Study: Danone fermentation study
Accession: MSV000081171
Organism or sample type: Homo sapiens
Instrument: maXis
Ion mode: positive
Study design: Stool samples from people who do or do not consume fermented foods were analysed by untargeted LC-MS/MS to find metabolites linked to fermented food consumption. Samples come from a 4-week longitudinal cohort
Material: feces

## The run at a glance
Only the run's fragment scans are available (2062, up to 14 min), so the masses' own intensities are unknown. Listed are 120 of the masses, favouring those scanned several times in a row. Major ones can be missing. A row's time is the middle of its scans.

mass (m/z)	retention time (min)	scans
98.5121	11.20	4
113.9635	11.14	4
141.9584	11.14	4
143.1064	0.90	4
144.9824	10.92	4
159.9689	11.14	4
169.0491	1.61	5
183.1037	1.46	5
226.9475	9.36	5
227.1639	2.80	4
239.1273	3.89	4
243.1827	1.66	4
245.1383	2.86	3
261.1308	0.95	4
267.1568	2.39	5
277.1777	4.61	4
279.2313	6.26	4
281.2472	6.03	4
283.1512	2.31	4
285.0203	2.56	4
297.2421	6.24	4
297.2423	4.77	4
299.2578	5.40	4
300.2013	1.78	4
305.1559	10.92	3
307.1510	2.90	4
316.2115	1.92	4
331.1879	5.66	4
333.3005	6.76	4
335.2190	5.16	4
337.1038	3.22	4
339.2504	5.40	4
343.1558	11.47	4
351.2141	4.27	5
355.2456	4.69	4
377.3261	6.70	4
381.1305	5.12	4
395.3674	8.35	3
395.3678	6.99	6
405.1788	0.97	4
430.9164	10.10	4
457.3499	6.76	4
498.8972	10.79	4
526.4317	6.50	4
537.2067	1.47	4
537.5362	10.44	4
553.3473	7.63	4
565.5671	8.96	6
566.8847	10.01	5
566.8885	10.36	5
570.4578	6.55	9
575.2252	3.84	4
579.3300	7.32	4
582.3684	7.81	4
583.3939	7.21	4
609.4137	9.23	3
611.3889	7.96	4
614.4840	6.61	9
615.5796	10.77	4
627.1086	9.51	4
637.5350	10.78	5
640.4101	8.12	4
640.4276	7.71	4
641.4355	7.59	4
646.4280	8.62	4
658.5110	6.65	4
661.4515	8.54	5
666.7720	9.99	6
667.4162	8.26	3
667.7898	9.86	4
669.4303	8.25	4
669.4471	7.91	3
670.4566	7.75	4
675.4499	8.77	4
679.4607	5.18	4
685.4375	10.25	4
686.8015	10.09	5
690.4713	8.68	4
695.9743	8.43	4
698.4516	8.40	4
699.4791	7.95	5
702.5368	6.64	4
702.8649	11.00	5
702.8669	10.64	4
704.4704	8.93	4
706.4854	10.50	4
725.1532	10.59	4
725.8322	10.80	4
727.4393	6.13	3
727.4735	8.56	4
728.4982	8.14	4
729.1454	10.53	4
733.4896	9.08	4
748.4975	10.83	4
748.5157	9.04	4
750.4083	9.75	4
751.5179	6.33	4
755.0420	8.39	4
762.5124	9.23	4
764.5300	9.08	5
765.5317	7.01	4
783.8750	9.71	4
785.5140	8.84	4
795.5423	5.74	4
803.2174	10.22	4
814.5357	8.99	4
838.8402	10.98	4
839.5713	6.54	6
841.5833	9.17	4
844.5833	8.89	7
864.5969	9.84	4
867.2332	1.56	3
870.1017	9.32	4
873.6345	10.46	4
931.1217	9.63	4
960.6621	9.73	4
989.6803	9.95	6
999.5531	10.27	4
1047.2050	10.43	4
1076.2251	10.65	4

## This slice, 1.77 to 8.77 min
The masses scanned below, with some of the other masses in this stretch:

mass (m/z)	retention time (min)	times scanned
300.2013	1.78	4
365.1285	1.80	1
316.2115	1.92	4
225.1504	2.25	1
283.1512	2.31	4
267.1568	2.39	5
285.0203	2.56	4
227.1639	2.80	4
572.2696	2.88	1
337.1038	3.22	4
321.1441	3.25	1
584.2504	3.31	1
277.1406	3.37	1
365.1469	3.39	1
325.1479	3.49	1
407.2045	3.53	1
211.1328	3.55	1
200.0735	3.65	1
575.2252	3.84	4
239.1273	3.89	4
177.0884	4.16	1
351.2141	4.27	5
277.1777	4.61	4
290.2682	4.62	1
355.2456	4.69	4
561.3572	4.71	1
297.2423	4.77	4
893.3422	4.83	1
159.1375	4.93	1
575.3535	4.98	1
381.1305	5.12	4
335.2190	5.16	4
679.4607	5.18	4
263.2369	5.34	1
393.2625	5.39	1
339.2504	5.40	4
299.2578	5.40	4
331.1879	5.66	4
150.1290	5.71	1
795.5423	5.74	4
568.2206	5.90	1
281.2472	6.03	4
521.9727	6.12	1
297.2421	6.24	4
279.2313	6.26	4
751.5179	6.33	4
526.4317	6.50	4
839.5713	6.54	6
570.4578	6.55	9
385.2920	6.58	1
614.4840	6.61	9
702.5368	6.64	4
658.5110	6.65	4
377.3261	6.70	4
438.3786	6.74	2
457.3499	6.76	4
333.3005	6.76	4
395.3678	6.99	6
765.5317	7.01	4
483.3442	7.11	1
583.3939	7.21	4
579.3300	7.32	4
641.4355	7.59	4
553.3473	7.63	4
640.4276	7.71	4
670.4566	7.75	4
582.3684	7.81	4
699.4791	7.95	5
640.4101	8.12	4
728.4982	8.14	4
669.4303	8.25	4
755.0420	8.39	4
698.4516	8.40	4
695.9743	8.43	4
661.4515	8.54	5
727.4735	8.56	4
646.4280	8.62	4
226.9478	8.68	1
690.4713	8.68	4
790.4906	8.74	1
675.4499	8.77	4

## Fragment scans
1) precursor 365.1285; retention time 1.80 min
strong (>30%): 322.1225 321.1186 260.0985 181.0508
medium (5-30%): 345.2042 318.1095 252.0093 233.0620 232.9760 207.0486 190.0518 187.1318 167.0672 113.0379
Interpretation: Small ions: 113.0379 C9H5+.

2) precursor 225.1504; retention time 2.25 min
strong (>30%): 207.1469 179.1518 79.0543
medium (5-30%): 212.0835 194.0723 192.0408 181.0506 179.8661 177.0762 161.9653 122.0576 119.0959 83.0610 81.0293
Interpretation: Small ions: 79.0543 C6H7+.

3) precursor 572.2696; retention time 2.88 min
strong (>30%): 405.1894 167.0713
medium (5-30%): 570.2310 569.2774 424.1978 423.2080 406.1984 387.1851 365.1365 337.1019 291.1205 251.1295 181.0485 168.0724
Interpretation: Best ion formula, uncertain: C27H42NO12+.
Peaks:
- 181.0485: C9H9O4+
- 337.1019: C12H19NO10+•
- 387.1851: C15H31O11+
- 405.1894: C22H29O7+
- 424.1978: C21H30NO8+

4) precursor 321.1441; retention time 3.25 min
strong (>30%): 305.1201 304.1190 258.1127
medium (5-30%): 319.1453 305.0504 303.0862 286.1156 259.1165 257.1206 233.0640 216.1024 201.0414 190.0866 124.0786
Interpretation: Best ion formula, uncertain: C16H21N2O5+.
Candidates for C16H17NO5 [M+NH4]+, with the chance of each:
- CC(C)CC(N=Cc1c(O)c2ccccc2oc1=O)C(=O)O, p=14%
- none of these, p=86%
Peaks:
- 190.0866: C11H12NO2+
- 201.0414: C11H7NO3+•
- 216.1024: C13H14NO2+
- 258.1127: C15H16NO3+ (CH5NO2 lost)
- 304.1190: C16H18NO5+ (NH3 lost)

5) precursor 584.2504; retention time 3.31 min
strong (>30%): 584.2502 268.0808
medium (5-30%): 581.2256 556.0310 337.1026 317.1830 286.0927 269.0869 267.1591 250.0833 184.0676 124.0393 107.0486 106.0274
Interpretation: C31H38NO10+; most likely C31H37NO10 as [M+H]+. No structure assigned. This scan alone may not settle the call.
Candidates for C31H37NO10 [M+H]+, with the chance of each:
- O=C(OCC1OC(OC(CCc2ccc(O)cc2)CC(O)CCc2ccc(O)cc2)C(O)C(O)C1O)c1cccnc1 (in silico), p=16%
- none of these, p=84%
Peaks:
- 107.0486: C7H7O+
- 124.0393: C6H6NO2+
- 267.1591: C15H23O4+
- 268.0808: C12H14NO6+
- 286.0927: C12H16NO7+
- 584.2502: precursor

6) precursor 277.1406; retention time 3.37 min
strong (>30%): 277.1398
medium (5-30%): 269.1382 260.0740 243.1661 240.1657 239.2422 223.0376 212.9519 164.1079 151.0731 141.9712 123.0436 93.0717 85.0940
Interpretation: Best ion formula, uncertain: C14H22NaO4+. This ion alone may not settle the call.

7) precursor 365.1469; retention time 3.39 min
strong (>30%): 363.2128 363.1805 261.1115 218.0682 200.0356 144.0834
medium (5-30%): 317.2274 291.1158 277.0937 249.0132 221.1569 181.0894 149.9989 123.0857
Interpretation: Best ion formula, uncertain: C19H22N2NaO4+. This ion alone may not settle the call.

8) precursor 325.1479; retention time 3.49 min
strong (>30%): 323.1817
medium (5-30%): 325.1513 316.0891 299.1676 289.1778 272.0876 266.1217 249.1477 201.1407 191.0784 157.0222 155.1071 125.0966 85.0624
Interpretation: Small ions: 155.1071 C9H15O2+, 125.0966 C8H13O+.

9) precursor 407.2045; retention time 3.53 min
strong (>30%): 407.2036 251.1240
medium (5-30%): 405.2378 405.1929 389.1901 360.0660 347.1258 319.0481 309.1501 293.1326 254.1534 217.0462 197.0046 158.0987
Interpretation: Best ion formula, uncertain: C20H32NaO7+. The call may need more than this one scan.

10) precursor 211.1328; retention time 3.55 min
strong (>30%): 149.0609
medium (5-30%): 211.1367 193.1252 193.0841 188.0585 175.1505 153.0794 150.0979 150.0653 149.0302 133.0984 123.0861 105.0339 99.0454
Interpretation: Best ion formula, uncertain: C12H19O3+.

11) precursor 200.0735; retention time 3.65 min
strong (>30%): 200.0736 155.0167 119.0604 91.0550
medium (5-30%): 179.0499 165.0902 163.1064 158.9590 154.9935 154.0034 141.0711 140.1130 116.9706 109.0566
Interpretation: Best ion formula, uncertain: C9H14NO2S+.
Peaks:
- 91.0550: C7H7+
- 155.0167: C7H7O2S+ (C2H7N lost)
- 200.0736: precursor

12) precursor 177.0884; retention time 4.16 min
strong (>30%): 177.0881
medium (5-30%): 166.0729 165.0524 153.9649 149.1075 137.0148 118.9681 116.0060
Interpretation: Best ion formula, uncertain: C9H14NaO2+. This scan alone may not settle the call.

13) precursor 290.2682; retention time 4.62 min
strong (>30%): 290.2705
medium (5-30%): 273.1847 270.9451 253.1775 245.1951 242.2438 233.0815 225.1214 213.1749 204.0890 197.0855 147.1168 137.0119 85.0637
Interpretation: Best ion formula, uncertain: C16H36NO3+. This scan alone may not settle the call.

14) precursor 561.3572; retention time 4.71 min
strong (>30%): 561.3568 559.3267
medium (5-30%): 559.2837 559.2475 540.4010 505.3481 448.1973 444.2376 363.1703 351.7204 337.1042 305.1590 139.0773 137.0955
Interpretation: Unknown.

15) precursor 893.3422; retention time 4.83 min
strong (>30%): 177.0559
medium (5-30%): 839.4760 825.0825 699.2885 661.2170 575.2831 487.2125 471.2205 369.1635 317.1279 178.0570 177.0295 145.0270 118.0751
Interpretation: Best ion formula, uncertain: C50H53O15+. This scan alone may not settle the call.

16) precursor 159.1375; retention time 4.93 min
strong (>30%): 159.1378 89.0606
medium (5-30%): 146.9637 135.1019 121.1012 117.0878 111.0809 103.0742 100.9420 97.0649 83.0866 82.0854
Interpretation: The ion is C9H19O2+.

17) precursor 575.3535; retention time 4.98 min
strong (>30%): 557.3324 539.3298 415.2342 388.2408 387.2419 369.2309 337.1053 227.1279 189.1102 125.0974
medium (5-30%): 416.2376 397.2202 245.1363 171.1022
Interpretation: Precursor loses 2 H2O to 539.3298. Small ions: 171.1022 C9H15O3+.

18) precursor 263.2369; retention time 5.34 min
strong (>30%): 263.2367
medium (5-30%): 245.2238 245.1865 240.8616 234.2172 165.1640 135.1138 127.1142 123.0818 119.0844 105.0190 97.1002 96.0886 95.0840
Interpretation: The ion is C18H31O+.

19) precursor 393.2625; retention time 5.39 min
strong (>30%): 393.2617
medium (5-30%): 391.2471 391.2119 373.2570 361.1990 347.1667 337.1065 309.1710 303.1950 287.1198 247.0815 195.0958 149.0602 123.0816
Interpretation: Best ion formula, uncertain: C23H37O5+. This scan alone may not settle the call.

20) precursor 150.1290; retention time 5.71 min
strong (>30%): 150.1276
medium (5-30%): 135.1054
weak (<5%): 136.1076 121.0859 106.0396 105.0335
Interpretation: Not annotated.

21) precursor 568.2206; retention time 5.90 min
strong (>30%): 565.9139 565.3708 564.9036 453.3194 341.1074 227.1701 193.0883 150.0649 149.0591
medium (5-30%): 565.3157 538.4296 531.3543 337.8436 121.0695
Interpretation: Best ion formula, uncertain: C30H34NO10+. This scan alone may not settle the call. Much of the strong signal is not assigned to this ion.

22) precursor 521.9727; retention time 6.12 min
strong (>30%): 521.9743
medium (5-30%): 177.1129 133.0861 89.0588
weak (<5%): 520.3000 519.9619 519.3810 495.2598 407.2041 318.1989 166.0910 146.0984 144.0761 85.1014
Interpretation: Small ions: 144.0761 C5H10N3O2+, 133.0861 C6H13O3+, 89.0588 C4H9O2+, 85.1014 C6H13+.

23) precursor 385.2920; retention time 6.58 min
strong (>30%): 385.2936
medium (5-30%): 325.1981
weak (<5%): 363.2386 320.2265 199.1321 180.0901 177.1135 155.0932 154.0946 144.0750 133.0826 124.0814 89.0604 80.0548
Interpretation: Best ion formula, uncertain: C20H42NaO5+.

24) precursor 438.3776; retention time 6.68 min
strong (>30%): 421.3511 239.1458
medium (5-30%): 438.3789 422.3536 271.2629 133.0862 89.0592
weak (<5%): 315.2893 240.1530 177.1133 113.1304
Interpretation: Precursor loses NH3 to 421.3511. Small ions: 133.0862 C6H13O3+, 89.0592 C4H9O2+.

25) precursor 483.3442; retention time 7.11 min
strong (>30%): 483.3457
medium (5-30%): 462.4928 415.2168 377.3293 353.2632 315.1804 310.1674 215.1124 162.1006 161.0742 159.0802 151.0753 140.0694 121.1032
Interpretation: Best ion formula, uncertain: C31H47O4+. This scan alone may not settle the call.

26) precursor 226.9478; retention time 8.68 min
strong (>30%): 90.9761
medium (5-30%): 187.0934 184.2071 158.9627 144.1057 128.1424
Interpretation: Likely salt cluster ion: C3H3O6Na4+.

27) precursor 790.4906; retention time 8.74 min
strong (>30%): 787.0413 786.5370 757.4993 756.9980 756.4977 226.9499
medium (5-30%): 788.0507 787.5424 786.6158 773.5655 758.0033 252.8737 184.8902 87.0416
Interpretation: Best ion formula, uncertain: C40H72NO14+. This scan alone may not settle the call. Much of the strong signal is not assigned to this ion.

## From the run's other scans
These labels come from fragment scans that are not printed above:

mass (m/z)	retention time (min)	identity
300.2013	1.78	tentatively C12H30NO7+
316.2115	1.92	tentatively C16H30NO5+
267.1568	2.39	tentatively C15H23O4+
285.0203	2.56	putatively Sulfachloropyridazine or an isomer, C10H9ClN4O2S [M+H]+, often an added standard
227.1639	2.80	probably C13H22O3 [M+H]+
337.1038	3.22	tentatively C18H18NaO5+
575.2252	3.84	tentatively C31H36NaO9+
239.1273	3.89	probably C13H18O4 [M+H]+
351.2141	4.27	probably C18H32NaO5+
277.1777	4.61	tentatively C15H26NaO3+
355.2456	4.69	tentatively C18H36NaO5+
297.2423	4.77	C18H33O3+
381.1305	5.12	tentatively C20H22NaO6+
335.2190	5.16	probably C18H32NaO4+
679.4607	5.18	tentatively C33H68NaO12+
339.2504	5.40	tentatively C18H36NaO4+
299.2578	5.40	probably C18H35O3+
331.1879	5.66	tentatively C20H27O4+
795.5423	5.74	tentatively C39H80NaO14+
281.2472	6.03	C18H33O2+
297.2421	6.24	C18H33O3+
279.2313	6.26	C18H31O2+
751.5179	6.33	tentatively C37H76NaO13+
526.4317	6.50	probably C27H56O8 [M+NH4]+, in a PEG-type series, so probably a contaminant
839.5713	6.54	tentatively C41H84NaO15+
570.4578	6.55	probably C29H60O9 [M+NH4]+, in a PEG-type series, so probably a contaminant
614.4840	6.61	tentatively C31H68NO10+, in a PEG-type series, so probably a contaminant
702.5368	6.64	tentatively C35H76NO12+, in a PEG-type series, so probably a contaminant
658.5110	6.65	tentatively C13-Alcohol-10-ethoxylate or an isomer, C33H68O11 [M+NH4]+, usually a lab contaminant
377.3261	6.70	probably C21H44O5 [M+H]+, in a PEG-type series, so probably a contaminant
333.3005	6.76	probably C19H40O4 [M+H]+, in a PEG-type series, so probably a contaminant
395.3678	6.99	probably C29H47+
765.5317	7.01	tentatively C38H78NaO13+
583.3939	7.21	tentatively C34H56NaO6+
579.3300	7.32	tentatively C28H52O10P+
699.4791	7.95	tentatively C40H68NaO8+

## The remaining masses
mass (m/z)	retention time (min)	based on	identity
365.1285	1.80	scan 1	not assigned
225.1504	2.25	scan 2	not assigned
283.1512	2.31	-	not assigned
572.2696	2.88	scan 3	tentatively C27H42NO12+
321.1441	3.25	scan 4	tentatively C16H21N2O5+
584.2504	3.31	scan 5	probably C31H37NO10 [M+H]+
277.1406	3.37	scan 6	tentatively C14H22NaO4+
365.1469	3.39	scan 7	tentatively C19H22N2NaO4+
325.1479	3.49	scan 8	not assigned
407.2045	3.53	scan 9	tentatively C20H32NaO7+
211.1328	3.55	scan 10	tentatively C12H19O3+
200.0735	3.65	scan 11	tentatively C9H14NO2S+
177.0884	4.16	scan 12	tentatively C9H14NaO2+
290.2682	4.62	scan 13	tentatively C16H36NO3+
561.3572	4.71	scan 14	not assigned
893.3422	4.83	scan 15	tentatively C50H53O15+
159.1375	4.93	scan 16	probably C9H19O2+
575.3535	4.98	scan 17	not assigned
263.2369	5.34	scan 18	probably C18H31O+
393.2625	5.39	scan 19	tentatively C23H37O5+
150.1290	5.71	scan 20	not assigned
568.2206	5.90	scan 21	tentatively C30H34NO10+ (the spectrum may be mixed)
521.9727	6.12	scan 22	not assigned
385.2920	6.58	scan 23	tentatively C20H42NaO5+
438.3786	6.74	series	likely a PEG-type polymer or detergent, one of a series with steps of C2H4O
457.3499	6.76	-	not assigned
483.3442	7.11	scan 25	tentatively C31H47O4+
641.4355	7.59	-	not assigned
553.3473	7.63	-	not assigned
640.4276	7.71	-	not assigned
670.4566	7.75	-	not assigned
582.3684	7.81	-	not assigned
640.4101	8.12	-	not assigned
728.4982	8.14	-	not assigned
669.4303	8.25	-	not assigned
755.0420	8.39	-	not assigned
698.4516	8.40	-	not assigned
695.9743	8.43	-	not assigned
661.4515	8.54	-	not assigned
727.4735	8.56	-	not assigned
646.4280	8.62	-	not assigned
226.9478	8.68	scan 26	probably a salt cluster ion
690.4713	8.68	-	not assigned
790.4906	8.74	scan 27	tentatively C40H72NO14+ (the spectrum may be mixed)
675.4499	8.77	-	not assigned